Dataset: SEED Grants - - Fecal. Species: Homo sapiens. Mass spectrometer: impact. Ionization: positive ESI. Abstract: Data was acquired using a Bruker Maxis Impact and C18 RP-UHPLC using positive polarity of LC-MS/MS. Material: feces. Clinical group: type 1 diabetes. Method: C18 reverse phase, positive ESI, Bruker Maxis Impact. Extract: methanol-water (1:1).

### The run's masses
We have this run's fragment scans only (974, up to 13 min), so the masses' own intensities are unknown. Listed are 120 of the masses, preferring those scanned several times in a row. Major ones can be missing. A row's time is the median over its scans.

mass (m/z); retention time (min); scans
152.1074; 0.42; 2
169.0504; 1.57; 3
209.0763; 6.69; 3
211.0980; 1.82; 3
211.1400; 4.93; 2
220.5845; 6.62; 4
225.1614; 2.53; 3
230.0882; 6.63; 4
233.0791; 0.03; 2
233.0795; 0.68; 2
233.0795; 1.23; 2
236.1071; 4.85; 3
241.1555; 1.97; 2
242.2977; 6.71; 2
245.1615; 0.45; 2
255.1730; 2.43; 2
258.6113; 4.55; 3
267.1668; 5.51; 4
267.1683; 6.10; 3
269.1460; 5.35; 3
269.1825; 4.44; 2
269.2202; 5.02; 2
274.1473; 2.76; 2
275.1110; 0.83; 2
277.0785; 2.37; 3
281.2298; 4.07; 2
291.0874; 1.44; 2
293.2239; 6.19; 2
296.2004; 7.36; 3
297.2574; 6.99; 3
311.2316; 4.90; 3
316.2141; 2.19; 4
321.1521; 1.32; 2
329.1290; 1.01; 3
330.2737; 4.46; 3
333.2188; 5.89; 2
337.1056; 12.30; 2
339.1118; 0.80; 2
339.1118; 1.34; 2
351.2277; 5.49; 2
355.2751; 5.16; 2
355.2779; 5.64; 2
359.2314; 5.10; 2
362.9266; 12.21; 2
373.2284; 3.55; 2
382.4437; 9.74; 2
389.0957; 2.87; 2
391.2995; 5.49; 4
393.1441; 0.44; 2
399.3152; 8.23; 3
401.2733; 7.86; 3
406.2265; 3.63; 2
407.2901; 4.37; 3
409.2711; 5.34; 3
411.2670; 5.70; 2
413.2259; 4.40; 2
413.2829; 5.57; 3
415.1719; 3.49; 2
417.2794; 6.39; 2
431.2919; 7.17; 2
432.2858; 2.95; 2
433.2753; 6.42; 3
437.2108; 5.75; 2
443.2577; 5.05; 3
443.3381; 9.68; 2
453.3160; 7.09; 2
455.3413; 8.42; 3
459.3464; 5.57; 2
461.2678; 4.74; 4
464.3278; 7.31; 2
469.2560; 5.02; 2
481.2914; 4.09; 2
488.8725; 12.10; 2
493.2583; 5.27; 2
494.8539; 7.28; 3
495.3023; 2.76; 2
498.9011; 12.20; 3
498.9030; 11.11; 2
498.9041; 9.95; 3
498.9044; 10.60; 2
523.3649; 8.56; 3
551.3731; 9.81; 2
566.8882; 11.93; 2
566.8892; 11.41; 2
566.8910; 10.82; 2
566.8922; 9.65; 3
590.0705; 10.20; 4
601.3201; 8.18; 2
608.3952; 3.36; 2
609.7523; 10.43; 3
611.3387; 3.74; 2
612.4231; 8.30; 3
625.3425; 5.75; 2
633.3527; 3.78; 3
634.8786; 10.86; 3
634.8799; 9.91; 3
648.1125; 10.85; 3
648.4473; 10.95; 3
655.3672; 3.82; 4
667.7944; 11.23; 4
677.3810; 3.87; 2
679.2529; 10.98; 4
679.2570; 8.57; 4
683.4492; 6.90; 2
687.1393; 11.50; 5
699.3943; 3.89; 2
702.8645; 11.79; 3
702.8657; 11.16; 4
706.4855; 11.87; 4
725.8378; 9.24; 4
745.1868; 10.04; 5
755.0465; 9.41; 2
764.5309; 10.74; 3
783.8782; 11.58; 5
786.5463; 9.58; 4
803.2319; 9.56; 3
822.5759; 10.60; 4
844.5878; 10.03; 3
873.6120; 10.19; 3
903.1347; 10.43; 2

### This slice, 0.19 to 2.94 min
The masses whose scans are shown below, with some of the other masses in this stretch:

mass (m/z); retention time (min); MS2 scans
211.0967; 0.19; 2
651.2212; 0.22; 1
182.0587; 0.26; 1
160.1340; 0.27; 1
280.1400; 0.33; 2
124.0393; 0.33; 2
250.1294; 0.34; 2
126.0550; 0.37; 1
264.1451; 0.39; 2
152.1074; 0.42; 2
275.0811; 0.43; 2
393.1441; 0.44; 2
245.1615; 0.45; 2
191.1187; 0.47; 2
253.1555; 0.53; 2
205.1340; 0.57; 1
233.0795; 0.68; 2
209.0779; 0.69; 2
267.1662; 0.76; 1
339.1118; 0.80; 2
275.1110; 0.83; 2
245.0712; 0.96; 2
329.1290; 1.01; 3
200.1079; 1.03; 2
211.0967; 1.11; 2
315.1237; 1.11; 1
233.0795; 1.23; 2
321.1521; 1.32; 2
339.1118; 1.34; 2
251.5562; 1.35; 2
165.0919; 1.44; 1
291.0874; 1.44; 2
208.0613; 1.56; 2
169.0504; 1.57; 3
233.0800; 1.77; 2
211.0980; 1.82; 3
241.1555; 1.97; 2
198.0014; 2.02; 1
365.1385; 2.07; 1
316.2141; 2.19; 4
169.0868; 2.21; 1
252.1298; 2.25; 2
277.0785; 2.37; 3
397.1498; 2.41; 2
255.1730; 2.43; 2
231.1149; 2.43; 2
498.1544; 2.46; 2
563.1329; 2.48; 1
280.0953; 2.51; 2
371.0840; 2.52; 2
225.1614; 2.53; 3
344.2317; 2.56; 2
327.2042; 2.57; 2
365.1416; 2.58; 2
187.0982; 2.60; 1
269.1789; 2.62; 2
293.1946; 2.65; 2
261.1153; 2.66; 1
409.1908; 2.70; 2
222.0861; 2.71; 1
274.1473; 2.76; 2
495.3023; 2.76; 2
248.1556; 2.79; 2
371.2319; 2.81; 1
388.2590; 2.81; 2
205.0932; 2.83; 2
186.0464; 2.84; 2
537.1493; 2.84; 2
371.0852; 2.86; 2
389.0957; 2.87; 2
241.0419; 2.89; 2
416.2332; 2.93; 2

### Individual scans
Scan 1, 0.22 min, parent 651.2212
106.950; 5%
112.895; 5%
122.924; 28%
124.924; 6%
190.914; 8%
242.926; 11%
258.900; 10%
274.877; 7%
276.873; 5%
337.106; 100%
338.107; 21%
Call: [2M+Na]+ of C18H18O5, probably Diethylene glycol dibenzoate, O=C(OCCOCCOC(=O)c1ccccc1)c1ccccc1. Another ion of the same compound would help confirm this.

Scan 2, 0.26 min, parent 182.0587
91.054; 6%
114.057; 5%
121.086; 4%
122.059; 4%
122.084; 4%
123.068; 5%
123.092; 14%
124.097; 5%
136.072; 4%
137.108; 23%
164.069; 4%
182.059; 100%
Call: By mass alone: 114.057 C5H8NO2+. Formula: undetermined. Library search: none.

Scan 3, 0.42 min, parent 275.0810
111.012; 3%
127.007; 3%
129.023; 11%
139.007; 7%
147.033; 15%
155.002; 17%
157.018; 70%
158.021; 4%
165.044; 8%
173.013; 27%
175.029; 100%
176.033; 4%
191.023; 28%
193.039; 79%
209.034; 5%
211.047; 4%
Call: Reads as metal adduct ion.

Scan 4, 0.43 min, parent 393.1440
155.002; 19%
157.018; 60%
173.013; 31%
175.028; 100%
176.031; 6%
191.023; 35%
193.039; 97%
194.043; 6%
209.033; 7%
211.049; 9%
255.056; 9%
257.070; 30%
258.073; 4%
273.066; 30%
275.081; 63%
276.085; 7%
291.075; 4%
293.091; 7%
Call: Candidate ion formulas, none certain: C20H20F3N2O3+, score 0.30. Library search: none.

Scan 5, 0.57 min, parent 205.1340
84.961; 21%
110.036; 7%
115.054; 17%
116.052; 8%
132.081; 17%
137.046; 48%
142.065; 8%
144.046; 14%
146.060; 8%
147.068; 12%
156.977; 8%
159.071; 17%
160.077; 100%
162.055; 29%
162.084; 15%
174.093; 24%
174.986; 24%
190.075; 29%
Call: Ion formula probably C12H17N2O+. Much of the strong signal is not assigned to this ion.

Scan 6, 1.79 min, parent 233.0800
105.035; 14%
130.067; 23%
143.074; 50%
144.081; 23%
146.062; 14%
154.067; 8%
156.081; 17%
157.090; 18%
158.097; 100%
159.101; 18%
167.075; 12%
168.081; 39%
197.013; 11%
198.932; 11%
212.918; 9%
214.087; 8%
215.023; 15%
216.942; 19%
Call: Ion formula probably C11H14NaO4+. Another ion of the same compound would help confirm this. Much of the strong signal is not assigned to this ion.

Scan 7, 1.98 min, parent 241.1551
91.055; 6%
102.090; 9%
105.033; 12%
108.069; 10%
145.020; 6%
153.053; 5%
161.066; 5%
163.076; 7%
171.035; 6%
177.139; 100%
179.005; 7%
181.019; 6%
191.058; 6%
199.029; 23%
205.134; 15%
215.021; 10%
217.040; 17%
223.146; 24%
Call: Mass differences fit H2O to 223.146, 2 H2O to 205.134, CH2O2 + H2O to 177.139. Candidate ion formulas, none certain: C12H21N2O3+, score 0.85. If right, neutral C12H20N2O3, [M+H]+. If C12H21N2O3+: fragments: 223.146 C12H19N2O2+, 205.134 C12H17N2O+, 177.139 C11H17N2+, 163.076 C10H11O2+, 153.053 C8H9O3+, 105.033 C7H5O+, 102.090 C5H12NO+, 91.055 C7H7+. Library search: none.

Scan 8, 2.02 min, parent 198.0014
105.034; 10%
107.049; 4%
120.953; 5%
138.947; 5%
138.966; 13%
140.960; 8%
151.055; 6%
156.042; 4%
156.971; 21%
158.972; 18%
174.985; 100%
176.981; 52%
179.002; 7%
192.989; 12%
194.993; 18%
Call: Reads as inorganic or metal-containing ion.

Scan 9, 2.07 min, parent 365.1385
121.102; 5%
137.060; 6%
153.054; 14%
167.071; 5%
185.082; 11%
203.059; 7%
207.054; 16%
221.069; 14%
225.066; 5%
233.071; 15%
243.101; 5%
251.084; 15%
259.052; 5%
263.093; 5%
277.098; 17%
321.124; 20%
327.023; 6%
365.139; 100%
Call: The ion is C20H22NaO5+. Another ion of the same compound would help confirm this.

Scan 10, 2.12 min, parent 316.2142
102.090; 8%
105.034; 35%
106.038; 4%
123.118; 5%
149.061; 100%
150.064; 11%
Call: Ion formula probably C16H30NO5+. This scan alone may not settle the call.
Fragment ions:
- m/z 149.061 C9H9O2+
- m/z 123.118 C9H15+
- m/z 105.034 C7H5O+
- m/z 102.090 C5H12NO+

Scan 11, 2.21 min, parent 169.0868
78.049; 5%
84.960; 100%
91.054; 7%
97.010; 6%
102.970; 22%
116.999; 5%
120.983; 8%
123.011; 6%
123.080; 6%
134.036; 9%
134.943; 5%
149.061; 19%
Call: Ion formula probably C9H13O3+. Much of the strong signal is not assigned to this ion.

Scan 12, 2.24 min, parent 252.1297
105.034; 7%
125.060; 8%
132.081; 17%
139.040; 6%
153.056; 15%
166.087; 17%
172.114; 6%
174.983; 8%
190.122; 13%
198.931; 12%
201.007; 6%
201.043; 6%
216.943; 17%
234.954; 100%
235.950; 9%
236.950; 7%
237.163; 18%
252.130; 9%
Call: Reads as inorganic or metal-containing ion. This scan alone may not settle the call.

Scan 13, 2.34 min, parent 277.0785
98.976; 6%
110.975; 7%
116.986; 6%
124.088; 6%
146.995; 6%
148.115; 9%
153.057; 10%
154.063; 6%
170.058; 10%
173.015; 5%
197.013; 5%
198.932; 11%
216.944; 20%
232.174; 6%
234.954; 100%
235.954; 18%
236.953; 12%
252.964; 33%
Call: Ion formula probably C12H13N4O2S+. This scan alone may not settle the call. Much of the strong signal is not assigned to this ion.

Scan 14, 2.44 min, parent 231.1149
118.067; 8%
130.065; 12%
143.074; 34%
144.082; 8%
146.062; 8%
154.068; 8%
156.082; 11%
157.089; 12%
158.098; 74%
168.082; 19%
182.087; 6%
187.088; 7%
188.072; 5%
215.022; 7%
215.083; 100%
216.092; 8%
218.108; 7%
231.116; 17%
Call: Ion C13H15N2O2+, likely [M+H]+ of C13H14N2O2; structure open.
Structure candidates for C13H14N2O2 [M+H]+, most likely first:
- Tetrahydroharman-3-carboxylic acid, CC1NC(C(=O)O)Cc2c1[nH]c1ccccc21 (0.33)
- something else (0.67)
Fragment ions:
- m/z 215.083 C12H11N2O2+
- m/z 188.072 C11H10NO2+
- m/z 187.088 C11H11N2O+
- m/z 168.082 C12H10N+
- m/z 158.098 C11H12N+
- m/z 156.082 C11H10N+
- m/z 146.062 C9H8NO+
- m/z 144.082 C10H10N+
- m/z 130.065 C9H8N+
- m/z 118.067 C8H8N+

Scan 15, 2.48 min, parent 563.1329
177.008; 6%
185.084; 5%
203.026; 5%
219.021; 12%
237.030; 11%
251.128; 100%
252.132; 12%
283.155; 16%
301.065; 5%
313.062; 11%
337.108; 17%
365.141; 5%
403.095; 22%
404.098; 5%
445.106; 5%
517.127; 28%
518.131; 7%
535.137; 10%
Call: Mass differences fit CO to 535.137, CH2O2 to 517.127. Candidate ion formulas, none certain: C25H27N2O11S+, score 0.11. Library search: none.

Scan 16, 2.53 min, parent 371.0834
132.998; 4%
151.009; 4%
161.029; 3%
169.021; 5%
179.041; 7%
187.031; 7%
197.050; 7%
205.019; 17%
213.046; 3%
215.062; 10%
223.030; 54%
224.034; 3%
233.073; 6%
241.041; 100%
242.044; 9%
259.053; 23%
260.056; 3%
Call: Reads as metal adduct ion.

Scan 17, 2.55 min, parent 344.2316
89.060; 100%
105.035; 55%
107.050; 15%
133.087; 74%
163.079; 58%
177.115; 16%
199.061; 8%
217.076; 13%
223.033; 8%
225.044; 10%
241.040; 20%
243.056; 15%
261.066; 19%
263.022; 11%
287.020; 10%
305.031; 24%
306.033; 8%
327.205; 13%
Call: Tentatively heptaethylene glycol, OCCOCCOCCOCCOCCOCCOCCO (C14H30O8, [M+NH4]+). This scan alone may not settle the call.
Structure candidates for C14H30O8 [M+NH4]+, most likely first:
- heptaethylene glycol, OCCOCCOCCOCCOCCOCCOCCO (0.69)
- something else (0.31)
Fragment ions:
- m/z 327.205 C14H31O8+
- m/z 133.087 C6H13O3+
- m/z 107.050 C7H7O+
- m/z 105.035 C7H5O+
- m/z 89.060 C4H9O2+

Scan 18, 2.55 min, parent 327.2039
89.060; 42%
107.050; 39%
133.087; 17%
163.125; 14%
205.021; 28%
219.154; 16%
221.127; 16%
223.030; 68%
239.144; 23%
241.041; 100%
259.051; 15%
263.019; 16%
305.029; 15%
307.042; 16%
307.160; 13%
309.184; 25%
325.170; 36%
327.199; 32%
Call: Comes out with scan 17, and together they fit one molecule, C14H30O8, as [M+NH4]+ there and [M+H]+ here. The ion is then C14H31O8+.

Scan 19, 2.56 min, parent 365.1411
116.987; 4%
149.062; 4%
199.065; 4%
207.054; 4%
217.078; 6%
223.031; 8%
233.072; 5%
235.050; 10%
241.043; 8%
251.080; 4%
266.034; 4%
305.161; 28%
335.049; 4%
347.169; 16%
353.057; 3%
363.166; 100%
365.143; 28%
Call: Ion formula probably C20H22NaO5+. Another ion of the same compound would help confirm this. Much of the strong signal is not assigned to this ion.

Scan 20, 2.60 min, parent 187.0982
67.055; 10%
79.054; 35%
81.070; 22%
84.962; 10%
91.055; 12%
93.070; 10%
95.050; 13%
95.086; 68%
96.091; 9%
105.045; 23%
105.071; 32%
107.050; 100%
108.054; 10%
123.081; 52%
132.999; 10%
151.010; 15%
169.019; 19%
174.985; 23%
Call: Ion C9H15O4+, likely [M+H]+ of C9H14O4; structure open. This scan alone may not settle the call.
Fragment ions:
- m/z 123.081 C8H11O+
- m/z 107.050 C7H7O+
- m/z 105.071 C8H9+
- m/z 95.086 C7H11+
- m/z 95.050 C6H7O+
- m/z 93.070 C7H9+
- m/z 91.055 C7H7+
- m/z 81.070 C6H9+
- m/z 79.054 C6H7+
- m/z 67.055 C5H7+

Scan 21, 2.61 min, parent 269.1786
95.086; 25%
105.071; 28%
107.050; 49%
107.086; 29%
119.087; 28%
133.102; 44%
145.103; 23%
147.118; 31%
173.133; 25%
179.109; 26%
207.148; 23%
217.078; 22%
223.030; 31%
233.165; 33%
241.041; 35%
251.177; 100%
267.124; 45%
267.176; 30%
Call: Ion formula probably C15H25O4+. This scan alone may not settle the call.

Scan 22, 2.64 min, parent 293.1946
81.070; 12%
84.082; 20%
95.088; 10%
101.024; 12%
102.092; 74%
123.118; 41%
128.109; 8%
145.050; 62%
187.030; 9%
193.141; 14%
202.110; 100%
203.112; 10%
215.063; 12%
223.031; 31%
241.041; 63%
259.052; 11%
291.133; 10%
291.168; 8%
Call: By mass alone: 128.109 C7H14NO+, 123.118 C9H15+, 84.082 C5H10N+. Often a marker: 84.082 (lysine or pipecolate immonium); isomers are possible. Formula: undetermined. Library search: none.

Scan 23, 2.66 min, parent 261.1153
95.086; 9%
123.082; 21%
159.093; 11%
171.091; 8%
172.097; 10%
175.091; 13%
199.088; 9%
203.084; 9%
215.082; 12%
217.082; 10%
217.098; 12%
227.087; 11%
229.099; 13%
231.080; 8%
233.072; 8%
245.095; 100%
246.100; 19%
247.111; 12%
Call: Ion formula probably C15H17O4+. This scan alone may not settle the call. Much of the strong signal is not assigned to this ion.

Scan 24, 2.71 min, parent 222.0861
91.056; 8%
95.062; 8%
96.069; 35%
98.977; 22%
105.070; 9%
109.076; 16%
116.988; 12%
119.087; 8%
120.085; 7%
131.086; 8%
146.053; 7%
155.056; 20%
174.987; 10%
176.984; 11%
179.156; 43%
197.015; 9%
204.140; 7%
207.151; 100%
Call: By mass alone: 95.062 C5H7N2+. Formula: undetermined. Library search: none.

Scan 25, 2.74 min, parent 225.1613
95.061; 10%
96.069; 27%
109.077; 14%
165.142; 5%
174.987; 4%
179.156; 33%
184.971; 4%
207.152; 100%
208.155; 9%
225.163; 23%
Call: Tentatively 8-(1-methylimidazol-2-yl)octanoic acid, Cn1ccnc1CCCCCCCC(=O)O (C12H20N2O2, [M+H]+).
Structure candidates for C12H20N2O2 [M+H]+, most likely first:
- 8-(1-methylimidazol-2-yl)octanoic acid, Cn1ccnc1CCCCCCCC(=O)O (0.50)
- something else (0.50)
Fragment ions:
- m/z 225.163 C12H21N2O2+ precursor
- m/z 207.152 C12H19N2O+
- m/z 179.156 C11H19N2+
- m/z 109.077 C6H9N2+
- m/z 95.061 C5H7N2+

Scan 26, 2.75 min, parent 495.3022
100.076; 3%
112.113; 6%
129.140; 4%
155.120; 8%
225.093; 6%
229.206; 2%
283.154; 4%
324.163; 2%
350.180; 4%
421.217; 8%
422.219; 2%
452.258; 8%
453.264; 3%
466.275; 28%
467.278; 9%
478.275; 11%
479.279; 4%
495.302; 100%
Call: Ion C28H39N4O4+, likely [M+H]+ of C28H38N4O4; structure open. Likely class: Macrolactams.
Structure candidates for C28H38N4O4 [M+H]+, most likely first:
- O=C1CC2NCCCNCCCCN(CCCN1)C(=O)CCc1ccc(O)c(c1)Oc1ccc2cc1 (in silico) (0.17)
- something else (0.83)
Fragment ions:
- m/z 495.302 C28H39N4O4+ precursor
- m/z 478.275 C28H36N3O4+
- m/z 466.275 C27H36N3O4+
- m/z 452.258 C26H34N3O4+
- m/z 421.217 C25H29N2O4+
- m/z 324.163 C20H22NO3+
- m/z 283.154 C16H19N4O+
- m/z 229.206 C11H25N4O+
- m/z 225.093 C15H13O2+
- m/z 155.120 C8H15N2O+
- m/z 129.140 C7H17N2+
- m/z 112.113 C7H14N+
- m/z 100.076 C5H10NO+

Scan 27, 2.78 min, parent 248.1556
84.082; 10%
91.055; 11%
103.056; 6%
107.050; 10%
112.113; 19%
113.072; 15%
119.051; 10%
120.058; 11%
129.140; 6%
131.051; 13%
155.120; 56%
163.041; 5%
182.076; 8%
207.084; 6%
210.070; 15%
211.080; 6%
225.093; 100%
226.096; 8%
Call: By mass alone: 155.120 C8H15N2O+, 129.140 C7H17N2+, 113.072 C5H9N2O+, 112.113 C7H14N+, 84.082 C5H10N+. Formula: undetermined. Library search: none.

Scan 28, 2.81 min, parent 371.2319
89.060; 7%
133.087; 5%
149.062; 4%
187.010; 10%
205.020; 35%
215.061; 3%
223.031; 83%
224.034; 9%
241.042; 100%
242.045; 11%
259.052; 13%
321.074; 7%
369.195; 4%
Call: Ion formula probably C16H35O9+. This scan alone may not settle the call. Much of the strong signal is not assigned to this ion.

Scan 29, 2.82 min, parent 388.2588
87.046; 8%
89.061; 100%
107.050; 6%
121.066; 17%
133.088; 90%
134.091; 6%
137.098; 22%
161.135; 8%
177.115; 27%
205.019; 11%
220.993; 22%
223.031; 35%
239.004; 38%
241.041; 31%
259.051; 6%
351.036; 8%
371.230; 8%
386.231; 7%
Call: The ion is C16H38NO9+. Likely class: Organooxygen compounds. This scan alone may not settle the call.
Fragment ions:
- m/z 371.230 C16H35O9+
- m/z 137.098 C9H13O+
- m/z 133.088 C6H13O3+
- m/z 121.066 C8H9O+
- m/z 107.050 C7H7O+
- m/z 89.061 C4H9O2+
- m/z 87.046 C4H7O2+

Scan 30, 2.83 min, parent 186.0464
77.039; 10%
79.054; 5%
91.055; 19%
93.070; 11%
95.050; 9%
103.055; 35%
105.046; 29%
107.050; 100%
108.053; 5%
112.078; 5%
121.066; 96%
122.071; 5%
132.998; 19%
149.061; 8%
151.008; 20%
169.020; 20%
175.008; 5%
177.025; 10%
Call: Mass differences fit NH3 to 169.020, H2O + NH3 to 151.008. Formula: undetermined. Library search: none.

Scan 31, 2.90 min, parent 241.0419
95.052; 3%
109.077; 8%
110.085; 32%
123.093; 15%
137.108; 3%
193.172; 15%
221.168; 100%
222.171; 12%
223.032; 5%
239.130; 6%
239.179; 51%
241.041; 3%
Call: By mass alone: 109.077 C6H9N2+. Formula: undetermined. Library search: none.

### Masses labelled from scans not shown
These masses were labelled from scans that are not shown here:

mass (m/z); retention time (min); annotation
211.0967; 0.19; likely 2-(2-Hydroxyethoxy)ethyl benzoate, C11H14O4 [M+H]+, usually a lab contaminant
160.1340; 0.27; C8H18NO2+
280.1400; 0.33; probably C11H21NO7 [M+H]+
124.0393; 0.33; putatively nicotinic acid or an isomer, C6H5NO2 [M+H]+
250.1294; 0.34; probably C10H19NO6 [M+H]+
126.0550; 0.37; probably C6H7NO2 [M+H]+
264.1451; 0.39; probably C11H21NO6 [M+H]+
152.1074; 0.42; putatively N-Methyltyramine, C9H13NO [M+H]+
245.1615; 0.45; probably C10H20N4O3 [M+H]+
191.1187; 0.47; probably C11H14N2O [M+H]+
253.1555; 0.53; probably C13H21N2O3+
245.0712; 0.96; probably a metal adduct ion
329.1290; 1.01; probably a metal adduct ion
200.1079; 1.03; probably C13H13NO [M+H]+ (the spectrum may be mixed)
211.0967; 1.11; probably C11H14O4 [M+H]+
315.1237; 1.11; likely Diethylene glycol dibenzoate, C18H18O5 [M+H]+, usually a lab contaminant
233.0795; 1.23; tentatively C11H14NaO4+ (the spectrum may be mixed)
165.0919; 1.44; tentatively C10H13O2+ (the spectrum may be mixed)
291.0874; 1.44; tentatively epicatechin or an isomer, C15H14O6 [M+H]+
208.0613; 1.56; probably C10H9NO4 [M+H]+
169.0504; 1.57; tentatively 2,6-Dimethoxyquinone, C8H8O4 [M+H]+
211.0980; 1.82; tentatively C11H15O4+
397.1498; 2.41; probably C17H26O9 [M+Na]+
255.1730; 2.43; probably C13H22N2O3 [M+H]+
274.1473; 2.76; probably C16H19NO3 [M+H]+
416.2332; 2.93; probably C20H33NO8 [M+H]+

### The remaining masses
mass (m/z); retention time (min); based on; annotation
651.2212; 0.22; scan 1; likely Diethylene glycol dibenzoate, C18H18O5 [2M+Na]+, usually a lab contaminant
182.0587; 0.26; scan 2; not assigned
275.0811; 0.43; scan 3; probably a metal adduct ion
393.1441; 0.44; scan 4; not assigned
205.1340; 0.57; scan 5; tentatively C12H17N2O+ (the spectrum may be mixed)
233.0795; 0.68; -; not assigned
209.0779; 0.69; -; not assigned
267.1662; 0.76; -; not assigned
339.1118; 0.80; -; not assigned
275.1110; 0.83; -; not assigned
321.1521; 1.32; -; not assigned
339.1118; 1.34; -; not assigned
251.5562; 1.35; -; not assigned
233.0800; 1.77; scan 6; tentatively C11H14NaO4+ (the spectrum may be mixed)
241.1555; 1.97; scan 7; not assigned
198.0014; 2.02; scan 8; probably an inorganic or metal-containing ion
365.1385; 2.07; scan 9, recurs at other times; probably C20H22NaO5+ (perhaps background, or a peak's tail)
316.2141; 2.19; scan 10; tentatively C16H30NO5+
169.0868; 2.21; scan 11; tentatively C9H13O3+ (the spectrum may be mixed)
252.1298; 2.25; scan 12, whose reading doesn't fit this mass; not assigned
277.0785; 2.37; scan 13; tentatively C12H13N4O2S+ (the spectrum may be mixed)
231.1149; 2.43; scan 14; probably C13H14N2O2 [M+H]+
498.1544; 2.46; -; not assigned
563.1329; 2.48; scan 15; not assigned
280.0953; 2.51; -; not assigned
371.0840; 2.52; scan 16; probably a metal adduct ion
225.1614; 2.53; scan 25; tentatively 8-(1-methylimidazol-2-yl)octanoic acid, C12H20N2O2 [M+H]+
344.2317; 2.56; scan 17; tentatively heptaethylene glycol, C14H30O8 [M+NH4]+, usually a lab contaminant
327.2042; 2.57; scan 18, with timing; probably [M+H]+ of the molecule that gives 344.2317 (tentatively heptaethylene glycol), usually a lab contaminant
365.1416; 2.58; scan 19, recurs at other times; tentatively C20H22NaO5+ (the spectrum may be mixed) (perhaps background, or a peak's tail)
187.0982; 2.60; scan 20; probably C9H14O4 [M+H]+
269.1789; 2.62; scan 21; tentatively C15H25O4+
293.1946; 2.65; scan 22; not assigned
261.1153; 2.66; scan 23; tentatively C15H17O4+ (the spectrum may be mixed)
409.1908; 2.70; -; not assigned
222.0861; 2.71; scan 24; not assigned
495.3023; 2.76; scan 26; probably C28H38N4O4 [M+H]+
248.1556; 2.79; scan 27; not assigned
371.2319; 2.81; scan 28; tentatively C16H35O9+ (the spectrum may be mixed), in a PEG-type series, so probably a contaminant
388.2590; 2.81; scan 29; probably C16H38NO9+
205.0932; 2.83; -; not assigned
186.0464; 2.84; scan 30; not assigned
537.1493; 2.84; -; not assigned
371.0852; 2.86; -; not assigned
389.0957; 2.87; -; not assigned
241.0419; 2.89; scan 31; not assigned

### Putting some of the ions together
- At 2.56 min, 2 masses probably come from one molecule, tentatively heptaethylene glycol (C14H30O8), usually a lab contaminant: 344.2317 [M+NH4]+ and 327.2042 [M+H]+.